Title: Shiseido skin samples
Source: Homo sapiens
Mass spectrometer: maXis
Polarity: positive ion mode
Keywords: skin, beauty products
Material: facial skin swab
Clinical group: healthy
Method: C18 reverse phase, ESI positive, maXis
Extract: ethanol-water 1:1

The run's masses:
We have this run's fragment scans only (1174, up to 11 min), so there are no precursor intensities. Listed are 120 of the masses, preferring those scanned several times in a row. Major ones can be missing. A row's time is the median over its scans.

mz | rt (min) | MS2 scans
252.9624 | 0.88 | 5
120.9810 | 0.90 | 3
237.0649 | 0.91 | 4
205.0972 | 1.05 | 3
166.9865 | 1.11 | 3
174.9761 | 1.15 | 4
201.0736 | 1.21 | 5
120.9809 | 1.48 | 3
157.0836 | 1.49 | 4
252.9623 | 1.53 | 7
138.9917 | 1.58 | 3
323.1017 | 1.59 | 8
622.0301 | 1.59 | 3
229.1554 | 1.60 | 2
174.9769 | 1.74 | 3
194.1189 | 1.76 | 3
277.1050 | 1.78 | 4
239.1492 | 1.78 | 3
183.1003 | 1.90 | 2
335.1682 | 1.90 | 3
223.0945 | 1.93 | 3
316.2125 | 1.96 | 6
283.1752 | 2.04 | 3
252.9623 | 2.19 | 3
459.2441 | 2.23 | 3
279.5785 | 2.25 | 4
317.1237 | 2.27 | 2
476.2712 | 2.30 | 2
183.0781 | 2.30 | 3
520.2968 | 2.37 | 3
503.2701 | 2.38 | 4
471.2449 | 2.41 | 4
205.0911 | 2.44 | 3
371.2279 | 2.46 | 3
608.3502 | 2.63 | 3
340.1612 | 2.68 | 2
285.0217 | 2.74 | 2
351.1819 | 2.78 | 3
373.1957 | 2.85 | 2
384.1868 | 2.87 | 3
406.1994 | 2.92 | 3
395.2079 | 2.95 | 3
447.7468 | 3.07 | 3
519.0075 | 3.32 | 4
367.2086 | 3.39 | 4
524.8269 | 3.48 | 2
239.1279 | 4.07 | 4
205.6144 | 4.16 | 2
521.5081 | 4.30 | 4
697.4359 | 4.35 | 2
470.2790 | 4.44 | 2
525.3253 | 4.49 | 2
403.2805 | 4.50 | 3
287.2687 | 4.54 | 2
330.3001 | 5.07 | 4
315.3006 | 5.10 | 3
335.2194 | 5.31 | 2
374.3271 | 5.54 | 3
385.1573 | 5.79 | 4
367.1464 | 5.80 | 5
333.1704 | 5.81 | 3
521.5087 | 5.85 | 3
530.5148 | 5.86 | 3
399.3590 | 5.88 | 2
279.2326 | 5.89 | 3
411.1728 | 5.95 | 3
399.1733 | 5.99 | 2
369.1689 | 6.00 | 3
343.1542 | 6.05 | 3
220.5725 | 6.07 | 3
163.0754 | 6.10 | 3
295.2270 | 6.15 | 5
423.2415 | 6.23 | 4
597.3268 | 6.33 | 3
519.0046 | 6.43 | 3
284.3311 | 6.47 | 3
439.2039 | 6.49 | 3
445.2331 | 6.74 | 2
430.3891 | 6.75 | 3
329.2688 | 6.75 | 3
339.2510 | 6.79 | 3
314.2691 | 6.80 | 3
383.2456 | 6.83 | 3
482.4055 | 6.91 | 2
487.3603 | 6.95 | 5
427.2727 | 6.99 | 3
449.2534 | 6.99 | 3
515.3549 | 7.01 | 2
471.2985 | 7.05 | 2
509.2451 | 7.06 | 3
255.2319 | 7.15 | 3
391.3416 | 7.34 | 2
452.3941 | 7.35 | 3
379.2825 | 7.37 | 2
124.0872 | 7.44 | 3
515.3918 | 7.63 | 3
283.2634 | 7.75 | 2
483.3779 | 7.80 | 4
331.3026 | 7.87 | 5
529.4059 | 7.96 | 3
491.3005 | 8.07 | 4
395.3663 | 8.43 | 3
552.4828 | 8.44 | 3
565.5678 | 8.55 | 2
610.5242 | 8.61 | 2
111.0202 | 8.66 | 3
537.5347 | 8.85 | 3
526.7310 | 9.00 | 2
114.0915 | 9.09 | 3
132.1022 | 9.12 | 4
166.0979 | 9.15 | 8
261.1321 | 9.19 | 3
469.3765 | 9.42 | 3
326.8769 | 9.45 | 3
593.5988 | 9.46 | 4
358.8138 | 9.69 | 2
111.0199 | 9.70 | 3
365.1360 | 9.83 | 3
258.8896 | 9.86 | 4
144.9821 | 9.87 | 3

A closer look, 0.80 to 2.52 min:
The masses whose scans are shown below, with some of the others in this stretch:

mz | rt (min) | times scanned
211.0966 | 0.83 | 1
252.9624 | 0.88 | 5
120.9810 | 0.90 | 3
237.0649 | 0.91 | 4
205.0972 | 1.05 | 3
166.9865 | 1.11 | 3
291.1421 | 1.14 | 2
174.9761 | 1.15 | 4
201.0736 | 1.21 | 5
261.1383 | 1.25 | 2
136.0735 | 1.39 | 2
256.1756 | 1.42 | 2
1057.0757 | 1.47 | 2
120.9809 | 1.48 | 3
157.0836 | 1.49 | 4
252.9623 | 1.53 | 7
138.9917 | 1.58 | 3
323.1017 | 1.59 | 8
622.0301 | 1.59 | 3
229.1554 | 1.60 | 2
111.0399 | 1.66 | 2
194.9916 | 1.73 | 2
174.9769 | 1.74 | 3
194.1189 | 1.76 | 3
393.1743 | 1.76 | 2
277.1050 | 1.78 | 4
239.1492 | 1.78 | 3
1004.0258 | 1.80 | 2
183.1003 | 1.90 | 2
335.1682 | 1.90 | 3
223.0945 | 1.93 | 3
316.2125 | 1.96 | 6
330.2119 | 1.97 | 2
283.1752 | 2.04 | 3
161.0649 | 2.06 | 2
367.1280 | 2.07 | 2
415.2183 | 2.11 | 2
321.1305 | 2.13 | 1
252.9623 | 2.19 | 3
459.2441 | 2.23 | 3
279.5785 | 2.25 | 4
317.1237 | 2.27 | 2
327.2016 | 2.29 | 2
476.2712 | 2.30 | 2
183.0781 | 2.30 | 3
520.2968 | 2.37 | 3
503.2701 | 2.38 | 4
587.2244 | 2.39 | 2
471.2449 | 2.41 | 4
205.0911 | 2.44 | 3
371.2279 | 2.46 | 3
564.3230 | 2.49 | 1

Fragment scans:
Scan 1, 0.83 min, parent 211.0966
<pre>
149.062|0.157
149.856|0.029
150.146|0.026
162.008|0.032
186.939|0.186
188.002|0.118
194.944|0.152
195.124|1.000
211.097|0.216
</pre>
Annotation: Best ion formula, uncertain: C9H16NaO4+. This ion alone may not settle the call. Some main peaks are unassigned, so the spectrum may be mixed.

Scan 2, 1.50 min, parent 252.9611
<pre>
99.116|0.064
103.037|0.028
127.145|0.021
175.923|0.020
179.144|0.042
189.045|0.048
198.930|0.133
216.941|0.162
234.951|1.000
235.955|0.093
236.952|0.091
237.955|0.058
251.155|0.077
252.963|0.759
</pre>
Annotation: Likely inorganic or metal-containing ion.

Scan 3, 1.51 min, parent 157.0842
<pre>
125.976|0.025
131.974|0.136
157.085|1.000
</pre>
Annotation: Best ion formula, uncertain: C6H14NaO3+. This ion alone may not settle the call.

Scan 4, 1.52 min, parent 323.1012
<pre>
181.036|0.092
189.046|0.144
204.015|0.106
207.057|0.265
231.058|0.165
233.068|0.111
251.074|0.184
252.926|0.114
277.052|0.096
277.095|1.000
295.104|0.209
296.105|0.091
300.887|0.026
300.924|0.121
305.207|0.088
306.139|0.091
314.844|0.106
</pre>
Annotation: Best ion formula, uncertain: C18H15N2O4+. This scan alone may not settle the call.
Assigned peaks:
  207.057: C13H7N2O+
  277.052: C17H9O4+
  277.095: C17H13N2O2+

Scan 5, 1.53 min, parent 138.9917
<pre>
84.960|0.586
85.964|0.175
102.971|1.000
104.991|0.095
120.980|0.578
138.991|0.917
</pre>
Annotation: Likely calcium adduct ion: CaCH7O5+.

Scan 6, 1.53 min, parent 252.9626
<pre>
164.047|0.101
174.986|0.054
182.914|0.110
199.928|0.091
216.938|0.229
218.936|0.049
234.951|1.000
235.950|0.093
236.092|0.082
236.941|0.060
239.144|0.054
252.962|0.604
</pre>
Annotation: Likely inorganic or metal-containing ion.

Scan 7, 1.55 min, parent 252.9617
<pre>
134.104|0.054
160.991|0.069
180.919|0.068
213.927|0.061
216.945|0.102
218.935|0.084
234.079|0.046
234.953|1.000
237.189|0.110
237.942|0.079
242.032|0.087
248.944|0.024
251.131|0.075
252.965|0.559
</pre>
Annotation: Likely inorganic or metal-containing ion. This scan alone may not settle the call.

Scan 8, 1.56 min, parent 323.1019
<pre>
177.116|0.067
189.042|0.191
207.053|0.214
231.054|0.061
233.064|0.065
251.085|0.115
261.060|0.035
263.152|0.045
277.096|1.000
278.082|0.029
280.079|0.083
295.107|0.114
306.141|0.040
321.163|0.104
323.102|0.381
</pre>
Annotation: Best ion formula, uncertain: C18H15N2O4+. This scan alone may not settle the call.
Assigned peaks:
  277.096: C17H13N2O2+
  295.107: C17H15N2O3+
  323.102: precursor
Structure candidates for C18H14N2O4 [M+H]+, most likely first:
  CC(C(=O)O)N1C(=O)c2ccccc2N2C(=O)c3ccccc3C21 (in silico) (0.12)
  other (0.88)

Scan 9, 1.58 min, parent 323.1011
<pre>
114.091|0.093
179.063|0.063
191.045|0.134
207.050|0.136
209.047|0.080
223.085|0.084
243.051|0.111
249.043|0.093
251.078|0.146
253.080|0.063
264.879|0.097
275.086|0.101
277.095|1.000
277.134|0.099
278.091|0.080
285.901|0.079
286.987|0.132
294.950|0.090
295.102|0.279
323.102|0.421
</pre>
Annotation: Best ion formula, uncertain: C18H15N2O4+. This scan alone may not settle the call.
Assigned peaks:
  179.063: C12H7N2+
  191.045: C9H7N2O3+
  223.085: C14H11N2O+
  277.095: C17H13N2O2+
  323.102: precursor
Structure candidates for C18H14N2O4 [M+H]+, most likely first:
  CC(C(=O)O)N1C(=O)c2ccccc2N2C(=O)c3ccccc3C21 (in silico) (0.12)
  other (0.88)

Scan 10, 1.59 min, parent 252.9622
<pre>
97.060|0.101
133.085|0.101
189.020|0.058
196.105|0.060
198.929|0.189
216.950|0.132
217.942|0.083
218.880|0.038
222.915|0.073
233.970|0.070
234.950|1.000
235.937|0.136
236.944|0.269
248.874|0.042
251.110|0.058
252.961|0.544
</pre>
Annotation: Likely inorganic or metal-containing ion. This scan alone may not settle the call.

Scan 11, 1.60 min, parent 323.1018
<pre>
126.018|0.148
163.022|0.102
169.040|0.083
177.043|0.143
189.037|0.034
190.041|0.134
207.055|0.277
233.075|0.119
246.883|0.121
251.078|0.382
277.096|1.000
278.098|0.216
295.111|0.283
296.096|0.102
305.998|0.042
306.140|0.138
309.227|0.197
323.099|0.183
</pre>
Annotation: C18H15N2O4+; most likely C18H14N2O4 as [M+H]+. No structure assigned. This scan alone may not settle the call.
Assigned peaks:
  126.018: C5H4NO3+
  207.055: C13H7N2O+
  277.096: C17H13N2O2+
  295.111: C17H15N2O3+
Structure candidates for C18H14N2O4 [M+H]+, most likely first:
  CC(C(=O)O)N1C(=O)c2ccccc2N2C(=O)c3ccccc3C21 (in silico) (0.12)
  other (0.88)

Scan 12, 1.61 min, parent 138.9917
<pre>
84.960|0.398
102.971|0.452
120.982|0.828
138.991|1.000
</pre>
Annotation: Likely calcium adduct ion: CaCH7O5+.

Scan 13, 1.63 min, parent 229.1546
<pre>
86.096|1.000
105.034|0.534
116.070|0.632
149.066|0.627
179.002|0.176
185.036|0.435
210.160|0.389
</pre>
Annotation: Small ions: 116.070 C5H10NO2+, 86.096 C5H12N+. Possible markers: 86.096 (leucine or isoleucine immonium).

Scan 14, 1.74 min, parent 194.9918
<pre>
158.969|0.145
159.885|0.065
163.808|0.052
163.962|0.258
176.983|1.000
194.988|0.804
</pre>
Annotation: Ion formula C6H4NaO6+; adduct and structure open. This scan alone may not settle the call.

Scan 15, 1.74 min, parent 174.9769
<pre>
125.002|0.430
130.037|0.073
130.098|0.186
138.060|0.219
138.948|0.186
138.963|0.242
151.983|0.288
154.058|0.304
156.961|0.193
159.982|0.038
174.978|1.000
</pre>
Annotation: Likely inorganic or metal-containing ion. This scan alone may not settle the call.

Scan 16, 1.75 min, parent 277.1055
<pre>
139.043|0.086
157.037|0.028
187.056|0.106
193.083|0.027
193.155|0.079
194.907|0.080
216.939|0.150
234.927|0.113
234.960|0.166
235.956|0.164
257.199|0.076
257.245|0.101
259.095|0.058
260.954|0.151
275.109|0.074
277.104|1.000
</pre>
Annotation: Ion formula C10H22KO6+; adduct and structure open. This ion alone may not settle the call.

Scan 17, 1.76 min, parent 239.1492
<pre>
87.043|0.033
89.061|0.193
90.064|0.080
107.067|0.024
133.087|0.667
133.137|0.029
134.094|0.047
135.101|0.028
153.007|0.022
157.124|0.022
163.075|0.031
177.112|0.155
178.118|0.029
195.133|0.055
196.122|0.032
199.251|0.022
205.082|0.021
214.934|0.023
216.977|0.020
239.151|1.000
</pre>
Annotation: Likely pentaethylene glycol, OCCOCCOCCOCCOCCO (C10H22O6, [M+H]+). Likely class: Organooxygen compounds.
Assigned peaks:
  87.043: C4H7O2+
  89.061: C4H9O2+
  133.087: C6H13O3+
  135.101: C6H15O3+
  177.112: C8H17O4+
  239.151: precursor
Structure candidates for C10H22O6 [M+H]+, most likely first:
  pentaethylene glycol, OCCOCCOCCOCCOCCO (0.89)
  other (0.11)

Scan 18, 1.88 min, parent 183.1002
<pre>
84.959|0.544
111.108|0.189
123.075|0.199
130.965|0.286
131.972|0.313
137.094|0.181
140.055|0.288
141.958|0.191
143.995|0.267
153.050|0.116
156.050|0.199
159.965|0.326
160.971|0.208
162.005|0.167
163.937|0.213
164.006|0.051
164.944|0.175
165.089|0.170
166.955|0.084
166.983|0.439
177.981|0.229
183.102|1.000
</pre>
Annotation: Best ion formula, uncertain: C10H15O3+. This scan alone may not settle the call. Some main peaks are unassigned, so the spectrum may be mixed.

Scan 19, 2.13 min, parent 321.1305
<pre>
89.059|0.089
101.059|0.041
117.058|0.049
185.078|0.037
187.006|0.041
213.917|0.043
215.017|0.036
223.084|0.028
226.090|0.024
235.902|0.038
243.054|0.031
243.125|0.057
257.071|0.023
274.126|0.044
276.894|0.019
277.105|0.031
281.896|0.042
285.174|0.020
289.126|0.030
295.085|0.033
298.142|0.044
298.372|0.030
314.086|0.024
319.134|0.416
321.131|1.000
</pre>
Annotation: Best ion formula, uncertain: C12H26KO7+. This ion alone may not settle the call.

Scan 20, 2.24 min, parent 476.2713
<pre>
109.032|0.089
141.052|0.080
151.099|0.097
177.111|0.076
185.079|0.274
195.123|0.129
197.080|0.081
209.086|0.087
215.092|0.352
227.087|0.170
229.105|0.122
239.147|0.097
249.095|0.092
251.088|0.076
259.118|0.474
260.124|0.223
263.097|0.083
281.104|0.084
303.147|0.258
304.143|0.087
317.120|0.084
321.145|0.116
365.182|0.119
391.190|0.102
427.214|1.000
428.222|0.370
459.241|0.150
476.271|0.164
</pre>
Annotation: Best ion formula, uncertain: C19H42NO12+.
Assigned peaks:
  177.111: C8H17O4+
  185.079: C9H13O4+
  195.123: C8H19O5+
  197.080: C10H13O4+
  215.092: C10H15O5+
  227.087: C18H11+
  229.105: C11H17O5+
  239.147: C10H23O6+
  249.095: C10H17O7+
  259.118: C12H19O6+
  365.182: C16H29O9+
  427.214: C18H35O11+
  459.241: C19H39O12+
  476.271: precursor

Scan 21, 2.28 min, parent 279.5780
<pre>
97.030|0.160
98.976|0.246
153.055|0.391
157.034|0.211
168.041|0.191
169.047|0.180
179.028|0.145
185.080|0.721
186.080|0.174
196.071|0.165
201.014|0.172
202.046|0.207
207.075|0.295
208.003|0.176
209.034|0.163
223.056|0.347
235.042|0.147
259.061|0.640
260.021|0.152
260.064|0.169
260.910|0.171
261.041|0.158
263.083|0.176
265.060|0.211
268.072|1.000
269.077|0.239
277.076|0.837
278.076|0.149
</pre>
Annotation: Not annotated.

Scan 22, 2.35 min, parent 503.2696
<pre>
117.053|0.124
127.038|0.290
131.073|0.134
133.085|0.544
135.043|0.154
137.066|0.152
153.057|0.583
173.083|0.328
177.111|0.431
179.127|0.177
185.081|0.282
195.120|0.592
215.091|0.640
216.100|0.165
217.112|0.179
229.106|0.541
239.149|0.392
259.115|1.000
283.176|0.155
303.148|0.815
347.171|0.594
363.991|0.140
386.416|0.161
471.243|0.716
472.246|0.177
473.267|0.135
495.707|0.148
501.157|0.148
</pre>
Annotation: Losses from the precursor: CH4O to 471.243. Small ions: 117.053 C5H9O3+.

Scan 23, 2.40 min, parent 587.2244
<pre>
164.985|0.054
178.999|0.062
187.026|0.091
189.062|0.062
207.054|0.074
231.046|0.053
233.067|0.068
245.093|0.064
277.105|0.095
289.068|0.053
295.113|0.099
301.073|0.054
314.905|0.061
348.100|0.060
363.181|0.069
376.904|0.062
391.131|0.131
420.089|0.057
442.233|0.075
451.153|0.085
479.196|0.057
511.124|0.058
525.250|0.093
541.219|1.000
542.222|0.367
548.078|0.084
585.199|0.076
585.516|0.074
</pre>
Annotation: Losses from the precursor: CH2O2 to 541.219. Candidate ion formulas, none certain: C29H35N2O11+, score 0.29; C26H39N2O11S+, score 0.12.

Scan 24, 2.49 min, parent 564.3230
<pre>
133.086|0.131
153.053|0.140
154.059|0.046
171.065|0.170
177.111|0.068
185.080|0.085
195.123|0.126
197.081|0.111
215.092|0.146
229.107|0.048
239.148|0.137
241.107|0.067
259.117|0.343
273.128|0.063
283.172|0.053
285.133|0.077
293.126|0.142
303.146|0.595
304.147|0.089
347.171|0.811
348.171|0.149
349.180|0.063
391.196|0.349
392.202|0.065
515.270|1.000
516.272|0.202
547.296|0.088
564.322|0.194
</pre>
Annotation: No confident match or formula.

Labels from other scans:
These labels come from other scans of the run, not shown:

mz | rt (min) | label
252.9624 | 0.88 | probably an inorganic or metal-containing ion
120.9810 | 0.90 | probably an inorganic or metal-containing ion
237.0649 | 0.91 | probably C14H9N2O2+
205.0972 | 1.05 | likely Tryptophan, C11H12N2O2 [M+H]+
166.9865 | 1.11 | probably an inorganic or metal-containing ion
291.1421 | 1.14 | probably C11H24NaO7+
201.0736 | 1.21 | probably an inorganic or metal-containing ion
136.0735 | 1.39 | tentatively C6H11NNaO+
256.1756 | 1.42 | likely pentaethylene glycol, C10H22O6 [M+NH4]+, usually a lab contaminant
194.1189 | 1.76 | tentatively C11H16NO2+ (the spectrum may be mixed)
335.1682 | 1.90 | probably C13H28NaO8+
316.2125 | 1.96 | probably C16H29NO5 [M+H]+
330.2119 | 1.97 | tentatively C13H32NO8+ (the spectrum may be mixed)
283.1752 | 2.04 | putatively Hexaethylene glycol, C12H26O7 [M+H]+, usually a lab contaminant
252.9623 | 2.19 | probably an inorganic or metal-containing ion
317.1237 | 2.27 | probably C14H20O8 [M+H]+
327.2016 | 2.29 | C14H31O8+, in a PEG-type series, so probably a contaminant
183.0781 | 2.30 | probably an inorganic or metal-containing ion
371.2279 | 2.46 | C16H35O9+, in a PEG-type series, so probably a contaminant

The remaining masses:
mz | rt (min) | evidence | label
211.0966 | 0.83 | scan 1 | tentatively C9H16NaO4+ (the spectrum may be mixed)
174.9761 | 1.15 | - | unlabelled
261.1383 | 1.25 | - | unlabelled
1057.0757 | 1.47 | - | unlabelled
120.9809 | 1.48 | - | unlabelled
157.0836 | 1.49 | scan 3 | tentatively C6H14NaO3+
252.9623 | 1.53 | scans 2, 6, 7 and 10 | probably an inorganic or metal-containing ion
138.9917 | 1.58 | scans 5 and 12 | probably a calcium adduct ion
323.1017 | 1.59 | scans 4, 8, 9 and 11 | probably C18H14N2O4 [M+H]+
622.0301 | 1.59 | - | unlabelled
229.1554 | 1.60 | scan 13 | unlabelled
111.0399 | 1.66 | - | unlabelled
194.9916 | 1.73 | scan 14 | probably C6H4NaO6+
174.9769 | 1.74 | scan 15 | probably an inorganic or metal-containing ion
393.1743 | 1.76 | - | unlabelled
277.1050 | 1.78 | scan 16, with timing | probably [M+K]+ of the molecule that gives 239.1492 (likely pentaethylene glycol), usually a lab contaminant
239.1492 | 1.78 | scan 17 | likely pentaethylene glycol, C10H22O6 [M+H]+, usually a lab contaminant
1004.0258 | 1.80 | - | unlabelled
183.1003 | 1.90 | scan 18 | tentatively C10H15O3+ (the spectrum may be mixed)
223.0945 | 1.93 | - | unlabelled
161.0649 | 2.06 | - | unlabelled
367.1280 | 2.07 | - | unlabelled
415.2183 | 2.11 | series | likely an ethoxylated polymer, one of a series 44.026 Da apart in neutral mass
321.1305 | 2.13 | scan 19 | tentatively C12H26KO7+
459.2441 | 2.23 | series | likely an ethoxylated polymer, one of a series 44.026 Da apart in neutral mass
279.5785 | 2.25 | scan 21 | unlabelled
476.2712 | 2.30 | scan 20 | tentatively C19H42NO12+, in a PEG-type series, so probably a contaminant
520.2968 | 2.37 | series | likely an ethoxylated polymer, one of a series 44.026 Da apart in neutral mass
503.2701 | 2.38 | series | likely an ethoxylated polymer, one of a series 44.026 Da apart in neutral mass
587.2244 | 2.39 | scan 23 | unlabelled
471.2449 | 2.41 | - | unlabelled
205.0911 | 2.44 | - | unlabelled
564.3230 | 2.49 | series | likely an ethoxylated polymer, one of a series 44.026 Da apart in neutral mass

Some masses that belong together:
- At 1.78 min, 2 masses probably come from one molecule, likely pentaethylene glycol (C10H22O6), usually a lab contaminant: 239.1492 [M+H]+ and 277.1050 [M+K]+.